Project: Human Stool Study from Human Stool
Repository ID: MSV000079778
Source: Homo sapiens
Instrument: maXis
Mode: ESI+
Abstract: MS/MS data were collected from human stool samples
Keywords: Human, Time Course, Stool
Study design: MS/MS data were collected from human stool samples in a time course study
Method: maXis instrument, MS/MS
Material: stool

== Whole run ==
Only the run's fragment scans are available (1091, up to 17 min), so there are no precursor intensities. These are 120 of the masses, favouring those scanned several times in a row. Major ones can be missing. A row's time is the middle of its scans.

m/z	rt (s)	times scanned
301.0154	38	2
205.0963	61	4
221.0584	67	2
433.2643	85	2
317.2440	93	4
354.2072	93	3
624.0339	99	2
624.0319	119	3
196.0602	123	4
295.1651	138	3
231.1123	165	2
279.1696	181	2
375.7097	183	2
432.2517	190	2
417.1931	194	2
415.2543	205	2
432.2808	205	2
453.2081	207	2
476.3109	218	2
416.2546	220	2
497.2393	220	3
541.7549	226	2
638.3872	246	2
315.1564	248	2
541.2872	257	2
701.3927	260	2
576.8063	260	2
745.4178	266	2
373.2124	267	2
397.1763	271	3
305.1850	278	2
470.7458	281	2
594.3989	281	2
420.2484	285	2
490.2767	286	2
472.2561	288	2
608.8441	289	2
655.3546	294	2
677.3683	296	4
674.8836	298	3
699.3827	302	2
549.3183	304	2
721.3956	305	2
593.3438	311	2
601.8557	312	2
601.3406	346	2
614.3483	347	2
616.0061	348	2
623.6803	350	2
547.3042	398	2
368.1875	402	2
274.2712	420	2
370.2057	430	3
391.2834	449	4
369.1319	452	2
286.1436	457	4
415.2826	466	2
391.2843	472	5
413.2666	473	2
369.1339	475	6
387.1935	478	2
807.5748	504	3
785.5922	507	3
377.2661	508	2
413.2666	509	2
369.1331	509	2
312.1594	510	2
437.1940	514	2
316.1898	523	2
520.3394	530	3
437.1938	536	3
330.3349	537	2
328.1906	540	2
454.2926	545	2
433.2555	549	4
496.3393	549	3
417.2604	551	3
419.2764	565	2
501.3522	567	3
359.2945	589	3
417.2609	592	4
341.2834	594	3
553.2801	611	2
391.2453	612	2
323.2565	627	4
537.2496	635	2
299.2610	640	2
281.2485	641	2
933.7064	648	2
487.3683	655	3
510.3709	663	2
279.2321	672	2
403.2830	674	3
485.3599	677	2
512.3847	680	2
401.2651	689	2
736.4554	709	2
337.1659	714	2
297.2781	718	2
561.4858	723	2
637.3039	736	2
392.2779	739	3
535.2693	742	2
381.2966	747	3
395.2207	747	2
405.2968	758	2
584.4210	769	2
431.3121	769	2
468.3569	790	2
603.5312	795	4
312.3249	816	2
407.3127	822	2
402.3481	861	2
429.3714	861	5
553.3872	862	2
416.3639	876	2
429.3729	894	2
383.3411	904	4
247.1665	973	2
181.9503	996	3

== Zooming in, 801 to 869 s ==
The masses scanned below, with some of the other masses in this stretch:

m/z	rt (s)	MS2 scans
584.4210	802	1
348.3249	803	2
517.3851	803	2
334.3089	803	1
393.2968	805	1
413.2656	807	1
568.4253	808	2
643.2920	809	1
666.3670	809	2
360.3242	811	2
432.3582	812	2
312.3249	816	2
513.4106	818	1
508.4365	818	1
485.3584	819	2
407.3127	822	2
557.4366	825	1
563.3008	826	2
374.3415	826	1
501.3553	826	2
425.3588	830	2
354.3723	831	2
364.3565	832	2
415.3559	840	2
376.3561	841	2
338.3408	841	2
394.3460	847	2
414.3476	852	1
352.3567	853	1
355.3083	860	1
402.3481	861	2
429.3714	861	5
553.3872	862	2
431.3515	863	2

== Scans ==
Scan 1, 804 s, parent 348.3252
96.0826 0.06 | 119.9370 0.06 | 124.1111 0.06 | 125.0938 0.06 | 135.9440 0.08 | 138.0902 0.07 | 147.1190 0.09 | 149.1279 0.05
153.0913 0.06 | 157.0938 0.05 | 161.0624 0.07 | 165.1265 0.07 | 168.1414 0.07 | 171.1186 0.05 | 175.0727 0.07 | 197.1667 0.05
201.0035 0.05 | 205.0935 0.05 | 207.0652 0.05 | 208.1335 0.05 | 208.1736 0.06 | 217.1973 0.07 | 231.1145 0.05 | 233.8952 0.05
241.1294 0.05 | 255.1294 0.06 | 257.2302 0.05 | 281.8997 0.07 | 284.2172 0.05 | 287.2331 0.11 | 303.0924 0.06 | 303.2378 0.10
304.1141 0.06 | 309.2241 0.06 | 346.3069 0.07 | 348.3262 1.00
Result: Ion formula probably C23H42NO+. This scan alone may not settle the call.

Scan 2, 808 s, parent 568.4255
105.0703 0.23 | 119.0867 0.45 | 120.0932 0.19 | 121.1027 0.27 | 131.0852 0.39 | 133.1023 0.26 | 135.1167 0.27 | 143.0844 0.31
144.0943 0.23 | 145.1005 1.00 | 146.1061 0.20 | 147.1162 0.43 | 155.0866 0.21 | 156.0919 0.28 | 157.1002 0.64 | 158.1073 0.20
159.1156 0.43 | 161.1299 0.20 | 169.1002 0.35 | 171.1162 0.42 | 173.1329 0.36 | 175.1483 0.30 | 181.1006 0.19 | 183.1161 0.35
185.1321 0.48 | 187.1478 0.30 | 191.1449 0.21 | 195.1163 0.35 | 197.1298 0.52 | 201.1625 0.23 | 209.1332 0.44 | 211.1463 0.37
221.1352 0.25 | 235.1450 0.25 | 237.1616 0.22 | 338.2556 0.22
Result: By mass alone: 173.1329 C13H17+, 155.0866 C12H11+, 135.1167 C10H15+, 133.1023 C10H13+, 131.0852 C10H11+, 119.0867 C9H11+, 105.0703 C8H9+. No formula scored well. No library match.

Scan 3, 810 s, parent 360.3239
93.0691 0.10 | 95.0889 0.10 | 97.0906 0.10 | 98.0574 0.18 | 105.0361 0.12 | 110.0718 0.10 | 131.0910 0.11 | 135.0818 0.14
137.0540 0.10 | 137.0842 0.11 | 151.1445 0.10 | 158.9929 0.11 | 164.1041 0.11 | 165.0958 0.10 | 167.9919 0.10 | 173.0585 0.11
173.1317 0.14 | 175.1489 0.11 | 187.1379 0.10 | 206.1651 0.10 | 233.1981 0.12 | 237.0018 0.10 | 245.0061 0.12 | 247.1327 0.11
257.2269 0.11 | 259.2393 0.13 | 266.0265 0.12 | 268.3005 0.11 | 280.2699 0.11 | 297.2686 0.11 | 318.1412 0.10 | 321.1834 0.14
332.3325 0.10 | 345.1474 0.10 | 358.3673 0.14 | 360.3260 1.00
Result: Ion formula C22H43NNaO+; adduct and structure open. This ion alone may not settle the call.

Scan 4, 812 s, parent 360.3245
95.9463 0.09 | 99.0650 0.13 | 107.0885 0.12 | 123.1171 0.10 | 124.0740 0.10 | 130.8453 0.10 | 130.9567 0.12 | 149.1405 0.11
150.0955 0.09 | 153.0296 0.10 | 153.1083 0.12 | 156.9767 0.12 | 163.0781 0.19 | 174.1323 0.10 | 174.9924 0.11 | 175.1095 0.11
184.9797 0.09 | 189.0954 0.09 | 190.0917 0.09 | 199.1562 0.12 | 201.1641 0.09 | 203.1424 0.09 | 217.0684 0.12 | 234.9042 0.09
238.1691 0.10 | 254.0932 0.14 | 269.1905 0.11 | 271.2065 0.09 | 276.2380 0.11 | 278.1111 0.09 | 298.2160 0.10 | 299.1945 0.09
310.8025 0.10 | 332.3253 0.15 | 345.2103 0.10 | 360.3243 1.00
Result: Ion formula probably C22H43NNaO+. This ion alone may not settle the call. Much of the strong signal is not assigned to this ion.

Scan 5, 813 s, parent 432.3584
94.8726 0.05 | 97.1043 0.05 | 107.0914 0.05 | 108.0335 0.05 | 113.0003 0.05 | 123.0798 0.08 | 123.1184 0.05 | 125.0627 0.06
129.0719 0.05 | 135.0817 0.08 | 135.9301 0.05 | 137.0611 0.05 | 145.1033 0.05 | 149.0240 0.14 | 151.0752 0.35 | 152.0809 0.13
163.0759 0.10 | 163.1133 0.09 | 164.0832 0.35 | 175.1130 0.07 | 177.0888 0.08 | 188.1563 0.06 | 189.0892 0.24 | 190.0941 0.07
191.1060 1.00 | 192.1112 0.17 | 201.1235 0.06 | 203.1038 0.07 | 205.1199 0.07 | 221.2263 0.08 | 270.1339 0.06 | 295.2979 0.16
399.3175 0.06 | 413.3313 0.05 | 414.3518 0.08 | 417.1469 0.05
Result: Candidate ion formulas, none certain: C26H46N3O2+ 0.50; C24H51NO3P+ 0.19. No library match.

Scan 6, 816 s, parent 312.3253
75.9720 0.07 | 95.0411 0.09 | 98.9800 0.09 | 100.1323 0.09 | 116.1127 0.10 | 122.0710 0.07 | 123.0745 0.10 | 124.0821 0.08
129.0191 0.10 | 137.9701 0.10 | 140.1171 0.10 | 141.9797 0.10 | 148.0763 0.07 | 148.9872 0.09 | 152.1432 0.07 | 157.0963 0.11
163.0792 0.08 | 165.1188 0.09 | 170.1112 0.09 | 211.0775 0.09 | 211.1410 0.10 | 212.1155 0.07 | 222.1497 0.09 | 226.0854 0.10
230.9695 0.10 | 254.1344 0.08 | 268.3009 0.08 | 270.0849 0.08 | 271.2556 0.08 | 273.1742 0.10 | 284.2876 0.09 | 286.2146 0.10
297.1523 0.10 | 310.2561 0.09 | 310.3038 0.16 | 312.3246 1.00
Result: Ion formula probably C20H42NO+. This scan alone may not settle the call.

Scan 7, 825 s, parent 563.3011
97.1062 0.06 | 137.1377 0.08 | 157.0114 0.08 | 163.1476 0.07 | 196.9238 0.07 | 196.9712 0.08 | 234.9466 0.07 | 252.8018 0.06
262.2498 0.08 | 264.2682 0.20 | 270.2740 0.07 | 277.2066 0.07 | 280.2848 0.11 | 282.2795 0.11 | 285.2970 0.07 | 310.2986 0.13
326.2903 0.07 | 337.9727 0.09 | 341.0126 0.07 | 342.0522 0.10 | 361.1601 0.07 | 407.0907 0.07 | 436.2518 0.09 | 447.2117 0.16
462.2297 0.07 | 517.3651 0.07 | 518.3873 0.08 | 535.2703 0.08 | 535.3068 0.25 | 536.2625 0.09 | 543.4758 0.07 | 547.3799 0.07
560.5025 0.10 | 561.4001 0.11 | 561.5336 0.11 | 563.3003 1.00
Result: Mass differences fit CO to 535.3068, C2H4 to 535.2703. No formula scored well. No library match.

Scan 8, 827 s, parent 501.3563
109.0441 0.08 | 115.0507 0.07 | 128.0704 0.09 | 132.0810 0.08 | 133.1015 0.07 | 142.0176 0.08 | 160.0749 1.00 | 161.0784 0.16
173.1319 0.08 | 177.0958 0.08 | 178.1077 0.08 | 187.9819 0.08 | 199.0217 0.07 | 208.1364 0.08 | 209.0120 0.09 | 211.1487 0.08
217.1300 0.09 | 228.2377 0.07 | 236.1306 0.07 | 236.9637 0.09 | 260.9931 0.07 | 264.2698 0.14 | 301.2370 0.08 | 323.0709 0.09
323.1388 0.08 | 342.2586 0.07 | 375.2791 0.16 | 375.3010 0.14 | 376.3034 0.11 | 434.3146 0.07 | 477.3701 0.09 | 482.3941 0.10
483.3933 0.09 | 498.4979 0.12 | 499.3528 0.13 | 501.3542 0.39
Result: By mass alone: 133.1015 C10H13+, 132.0810 C9H10N+. No formula scored well. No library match.

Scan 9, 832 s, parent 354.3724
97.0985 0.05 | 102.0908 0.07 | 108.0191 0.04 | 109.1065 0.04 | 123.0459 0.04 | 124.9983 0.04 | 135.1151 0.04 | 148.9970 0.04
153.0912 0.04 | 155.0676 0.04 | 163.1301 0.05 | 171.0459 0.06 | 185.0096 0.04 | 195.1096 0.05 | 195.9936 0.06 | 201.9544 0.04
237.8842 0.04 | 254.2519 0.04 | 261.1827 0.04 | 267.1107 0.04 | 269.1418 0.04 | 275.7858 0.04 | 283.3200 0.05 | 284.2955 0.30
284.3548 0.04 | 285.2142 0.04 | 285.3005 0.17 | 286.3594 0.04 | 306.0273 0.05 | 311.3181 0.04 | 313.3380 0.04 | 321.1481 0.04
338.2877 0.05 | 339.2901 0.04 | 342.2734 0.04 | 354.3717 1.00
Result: Ion formula probably C23H48NO+.

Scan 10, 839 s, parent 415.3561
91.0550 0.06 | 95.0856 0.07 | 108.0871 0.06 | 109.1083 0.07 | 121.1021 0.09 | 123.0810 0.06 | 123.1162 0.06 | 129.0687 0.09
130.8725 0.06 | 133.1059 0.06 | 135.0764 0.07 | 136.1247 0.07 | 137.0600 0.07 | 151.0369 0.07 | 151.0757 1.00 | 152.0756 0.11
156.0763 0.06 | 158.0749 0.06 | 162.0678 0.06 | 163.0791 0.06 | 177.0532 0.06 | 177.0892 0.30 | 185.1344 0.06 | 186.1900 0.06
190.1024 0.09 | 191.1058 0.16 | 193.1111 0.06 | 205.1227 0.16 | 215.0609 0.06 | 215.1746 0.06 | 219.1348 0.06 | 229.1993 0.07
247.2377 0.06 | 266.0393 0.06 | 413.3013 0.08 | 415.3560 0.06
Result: Ion formula probably C28H47O2+. Likely class: Prenol lipids.
Structure candidates for C28H46O2 [M+H]+, most likely first: CC(=CCCC1(C)CCc2cc(O)c(C)c(C)c2O1)CCCC(C)CCCC(C)C 16%; dehydro-gamma-tocopherol, Cc1c(O)cc2c(c1C)OC(C)(CCCC(C)CCCC(C)CCCC(C)C)C=C2 11%; CC(=CCCC1(C)CCc2c(C)c(O)cc(C)c2O1)CCCC(C)CCCC(C)C 7%; CC(C)=CCCC(C)CCCC(C)CCCC1(C)CCc2cc(O)c(C)c(C)c2O1 7%; CC(=CCCC(C)CCCC1(C)CCc2c(C)c(O)cc(C)c2O1)CCCC(C)C 5%; other 54%
Peak assignments: m/z 91.0550 C7H7+; m/z 95.0856 C7H11+; m/z 121.1021 C9H13+; m/z 123.0810 C8H11O+; m/z 123.1162 C9H15+; m/z 129.0687 C10H9+; m/z 137.0600 C8H9O2+; m/z 151.0757 C9H11O2+; m/z 191.1058 C12H15O2+; m/z 205.1227 C13H17O2+; m/z 415.3560 C28H47O2+ (precursor)

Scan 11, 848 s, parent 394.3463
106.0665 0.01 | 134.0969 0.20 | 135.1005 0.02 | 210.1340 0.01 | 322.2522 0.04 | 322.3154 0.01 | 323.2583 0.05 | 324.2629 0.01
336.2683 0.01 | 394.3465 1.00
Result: [M+H]+ of C28H43N, probably DODPA, CC(C)(C)CC(C)(C)c1ccc(Nc2ccc(C(C)(C)CC(C)(C)C)cc2)cc1. Likely class: Benzene and substituted derivatives.
Structure candidates for C28H43N [M+H]+, most likely first: DODPA, CC(C)(C)CC(C)(C)c1ccc(Nc2ccc(C(C)(C)CC(C)(C)C)cc2)cc1 71%; CCCCCC(C)(C)c1ccc(Nc2ccc(C(C)(C)CCCCC)cc2)cc1 12%; CCC(C)(C)C(C)(C)c1ccc(Nc2ccc(C(C)(C)C(C)(C)CC)cc2)cc1 4%; other 13%
Peak assignments: m/z 134.0969 C9H12N+; m/z 322.2522 C23H32N+; m/z 394.3465 C28H44N+ (precursor)

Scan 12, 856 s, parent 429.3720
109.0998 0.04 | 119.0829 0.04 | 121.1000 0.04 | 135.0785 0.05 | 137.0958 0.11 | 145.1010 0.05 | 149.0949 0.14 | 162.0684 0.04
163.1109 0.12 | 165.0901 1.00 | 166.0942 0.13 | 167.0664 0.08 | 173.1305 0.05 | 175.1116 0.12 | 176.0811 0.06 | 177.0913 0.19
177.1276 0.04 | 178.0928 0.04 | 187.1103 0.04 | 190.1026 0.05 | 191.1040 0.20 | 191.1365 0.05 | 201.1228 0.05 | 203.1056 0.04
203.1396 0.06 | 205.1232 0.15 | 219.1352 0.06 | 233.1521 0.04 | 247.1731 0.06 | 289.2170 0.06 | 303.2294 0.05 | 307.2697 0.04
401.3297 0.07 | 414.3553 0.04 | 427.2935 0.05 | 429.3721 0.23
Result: Ion formula C29H49O2+; adduct and structure open. This scan alone may not settle the call.
Peak assignments: m/z 109.0998 C8H13+; m/z 137.0958 C9H13O+; m/z 145.1010 C11H13+; m/z 149.0949 C10H13O+; m/z 163.1109 C11H15O+; m/z 165.0901 C10H13O2+; m/z 175.1116 C12H15O+; m/z 177.0913 C11H13O2+; m/z 177.1276 C12H17O+; m/z 187.1103 C13H15O+; m/z 205.1232 C13H17O2+; m/z 289.2170 C19H29O2+; m/z 303.2294 C20H31O2+; m/z 429.3721 C29H49O2+ (precursor)

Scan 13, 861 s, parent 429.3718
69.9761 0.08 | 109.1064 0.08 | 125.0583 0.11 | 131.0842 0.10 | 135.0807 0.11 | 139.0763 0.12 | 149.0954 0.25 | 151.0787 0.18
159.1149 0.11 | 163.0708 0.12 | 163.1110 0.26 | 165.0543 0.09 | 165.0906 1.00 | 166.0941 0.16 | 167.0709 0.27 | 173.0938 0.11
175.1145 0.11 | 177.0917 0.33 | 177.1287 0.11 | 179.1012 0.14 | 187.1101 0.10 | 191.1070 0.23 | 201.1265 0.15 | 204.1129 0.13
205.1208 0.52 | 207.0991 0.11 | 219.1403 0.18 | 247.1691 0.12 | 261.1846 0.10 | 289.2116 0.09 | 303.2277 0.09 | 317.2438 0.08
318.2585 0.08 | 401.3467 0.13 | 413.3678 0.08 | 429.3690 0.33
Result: Ion formula probably C29H49O2+.
Peak assignments: m/z 125.0583 C7H9O2+; m/z 131.0842 C10H11+; m/z 135.0807 C9H11O+; m/z 139.0763 C8H11O2+; m/z 149.0954 C10H13O+; m/z 163.1110 C11H15O+; m/z 165.0906 C10H13O2+; m/z 177.0917 C11H13O2+; m/z 177.1287 C12H17O+; m/z 187.1101 C13H15O+; m/z 191.1070 C12H15O2+; m/z 201.1265 C14H17O+; m/z 205.1208 C13H17O2+; m/z 247.1691 C16H23O2+; m/z 261.1846 C17H25O2+; m/z 429.3690 C29H49O2+ (precursor)

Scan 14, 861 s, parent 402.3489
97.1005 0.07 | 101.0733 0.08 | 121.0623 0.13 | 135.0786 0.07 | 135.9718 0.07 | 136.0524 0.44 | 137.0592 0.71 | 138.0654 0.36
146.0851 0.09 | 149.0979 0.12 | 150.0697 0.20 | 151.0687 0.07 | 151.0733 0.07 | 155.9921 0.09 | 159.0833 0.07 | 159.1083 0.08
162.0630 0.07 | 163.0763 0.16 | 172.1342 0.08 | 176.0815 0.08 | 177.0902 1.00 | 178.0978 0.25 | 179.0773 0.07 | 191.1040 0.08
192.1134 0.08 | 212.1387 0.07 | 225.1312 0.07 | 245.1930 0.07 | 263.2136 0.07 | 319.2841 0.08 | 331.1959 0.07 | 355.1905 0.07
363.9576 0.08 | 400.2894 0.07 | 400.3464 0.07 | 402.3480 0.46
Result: By mass alone: 172.1342 C9H18NO2+, 97.1005 C7H13+. No formula scored well. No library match.

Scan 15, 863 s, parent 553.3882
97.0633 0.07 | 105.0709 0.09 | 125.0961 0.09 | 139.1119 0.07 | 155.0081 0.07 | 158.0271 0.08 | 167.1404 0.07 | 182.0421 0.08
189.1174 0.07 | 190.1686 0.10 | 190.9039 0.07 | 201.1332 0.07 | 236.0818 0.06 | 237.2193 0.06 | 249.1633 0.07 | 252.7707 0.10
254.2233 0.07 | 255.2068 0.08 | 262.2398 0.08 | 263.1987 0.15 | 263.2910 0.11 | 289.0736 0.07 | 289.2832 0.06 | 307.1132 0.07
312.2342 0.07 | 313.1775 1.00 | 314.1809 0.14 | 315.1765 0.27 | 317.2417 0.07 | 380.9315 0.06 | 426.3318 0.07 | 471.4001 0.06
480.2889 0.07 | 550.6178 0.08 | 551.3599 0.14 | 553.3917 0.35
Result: [M+Na]+ of C33H54O5; a weak lead is vitamin e succinate, Cc1c(C)c2c(c(C)c1OC(=O)CCC(=O)O)CCC(C)(CCCC(C)CCCC(C)CCCC(C)C)O2 or something close to it. This scan alone may not settle the call.
Peak assignments: m/z 97.0633 C4H10NaO+; m/z 105.0709 C8H9+; m/z 125.0961 C8H13O+; m/z 139.1119 C9H15O+; m/z 167.1404 C9H20NaO+; m/z 553.3917 C33H54NaO5+ (precursor)

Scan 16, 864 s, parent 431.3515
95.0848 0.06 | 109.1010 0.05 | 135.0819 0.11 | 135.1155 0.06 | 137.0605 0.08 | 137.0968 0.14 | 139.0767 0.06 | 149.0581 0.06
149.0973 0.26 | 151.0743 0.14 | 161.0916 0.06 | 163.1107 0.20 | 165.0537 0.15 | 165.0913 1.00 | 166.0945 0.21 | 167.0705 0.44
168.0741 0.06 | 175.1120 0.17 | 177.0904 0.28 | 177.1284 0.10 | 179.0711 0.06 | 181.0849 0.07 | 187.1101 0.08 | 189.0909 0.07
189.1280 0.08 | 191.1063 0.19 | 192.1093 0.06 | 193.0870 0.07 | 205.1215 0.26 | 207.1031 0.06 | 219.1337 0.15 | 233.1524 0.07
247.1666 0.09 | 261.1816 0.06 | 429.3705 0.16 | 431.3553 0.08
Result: Ion formula probably C28H47O3+. This scan alone may not settle the call.
Peak assignments: m/z 95.0848 C7H11+; m/z 109.1010 C8H13+; m/z 135.1155 C10H15+; m/z 137.0605 C8H9O2+; m/z 137.0968 C9H13O+; m/z 151.0743 C9H11O2+; m/z 163.1107 C11H15O+; m/z 165.0537 C9H9O3+; m/z 165.0913 C10H13O2+; m/z 167.0705 C9H11O3+; m/z 175.1120 C12H15O+; m/z 177.0904 C11H13O2+; m/z 177.1284 C12H17O+; m/z 179.0711 C10H11O3+; m/z 181.0849 C10H13O3+; m/z 187.1101 C13H15O+; m/z 189.0909 C12H13O2+; m/z 189.1280 C13H17O+; m/z 191.1063 C12H15O2+; m/z 193.0870 C11H13O3+; m/z 205.1215 C13H17O2+; m/z 207.1031 C12H15O3+; m/z 233.1524 C15H21O2+; m/z 431.3553 C28H47O3+ (precursor)

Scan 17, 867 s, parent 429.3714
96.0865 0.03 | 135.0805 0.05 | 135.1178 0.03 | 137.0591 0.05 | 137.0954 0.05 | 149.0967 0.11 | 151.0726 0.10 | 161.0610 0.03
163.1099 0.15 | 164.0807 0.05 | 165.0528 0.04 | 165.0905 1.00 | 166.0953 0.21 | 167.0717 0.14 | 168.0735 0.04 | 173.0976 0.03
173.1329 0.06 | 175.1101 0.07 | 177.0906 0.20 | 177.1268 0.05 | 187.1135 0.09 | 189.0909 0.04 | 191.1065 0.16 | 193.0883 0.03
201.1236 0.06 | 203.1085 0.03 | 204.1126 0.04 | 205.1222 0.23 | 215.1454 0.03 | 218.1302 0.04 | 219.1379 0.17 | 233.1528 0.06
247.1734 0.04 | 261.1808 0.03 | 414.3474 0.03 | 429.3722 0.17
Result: Likely formula C29H48O2 ([M+H]+, ion C29H49O2+). Likely class: Prenol lipids.
Peak assignments: m/z 135.0805 C9H11O+; m/z 137.0591 C8H9O2+; m/z 137.0954 C9H13O+; m/z 149.0967 C10H13O+; m/z 165.0905 C10H13O2+; m/z 173.1329 C13H17+; m/z 175.1101 C12H15O+; m/z 177.0906 C11H13O2+; m/z 177.1268 C12H17O+; m/z 191.1065 C12H15O2+; m/z 205.1222 C13H17O2+; m/z 219.1379 C14H19O2+; m/z 233.1528 C15H21O2+; m/z 429.3722 C29H49O2+ (precursor)

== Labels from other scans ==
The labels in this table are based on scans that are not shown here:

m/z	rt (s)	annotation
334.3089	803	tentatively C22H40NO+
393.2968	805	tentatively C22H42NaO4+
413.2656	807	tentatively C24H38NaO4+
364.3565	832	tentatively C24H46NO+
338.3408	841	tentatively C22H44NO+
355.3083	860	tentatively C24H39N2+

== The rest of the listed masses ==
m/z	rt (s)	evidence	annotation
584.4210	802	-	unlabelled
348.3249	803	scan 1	tentatively C23H42NO+
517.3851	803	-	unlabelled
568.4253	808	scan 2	unlabelled
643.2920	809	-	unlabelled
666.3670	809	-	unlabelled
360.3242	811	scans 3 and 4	probably C22H43NNaO+
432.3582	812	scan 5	unlabelled
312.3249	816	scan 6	tentatively C20H42NO+
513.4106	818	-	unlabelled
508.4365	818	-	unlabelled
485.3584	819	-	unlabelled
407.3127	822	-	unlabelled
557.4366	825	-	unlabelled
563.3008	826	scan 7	unlabelled
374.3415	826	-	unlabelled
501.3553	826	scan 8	unlabelled
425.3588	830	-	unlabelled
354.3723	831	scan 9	tentatively C23H48NO+
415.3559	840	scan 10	tentatively C28H47O2+
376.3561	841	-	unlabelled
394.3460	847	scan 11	likely DODPA, C28H43N [M+H]+, usually a lab contaminant
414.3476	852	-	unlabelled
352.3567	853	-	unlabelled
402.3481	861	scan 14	unlabelled
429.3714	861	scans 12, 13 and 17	probably C29H48O2 [M+H]+
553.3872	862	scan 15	tentatively vitamin e succinate or an isomer, C33H54O5 [M+Na]+
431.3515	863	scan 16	tentatively C28H47O3+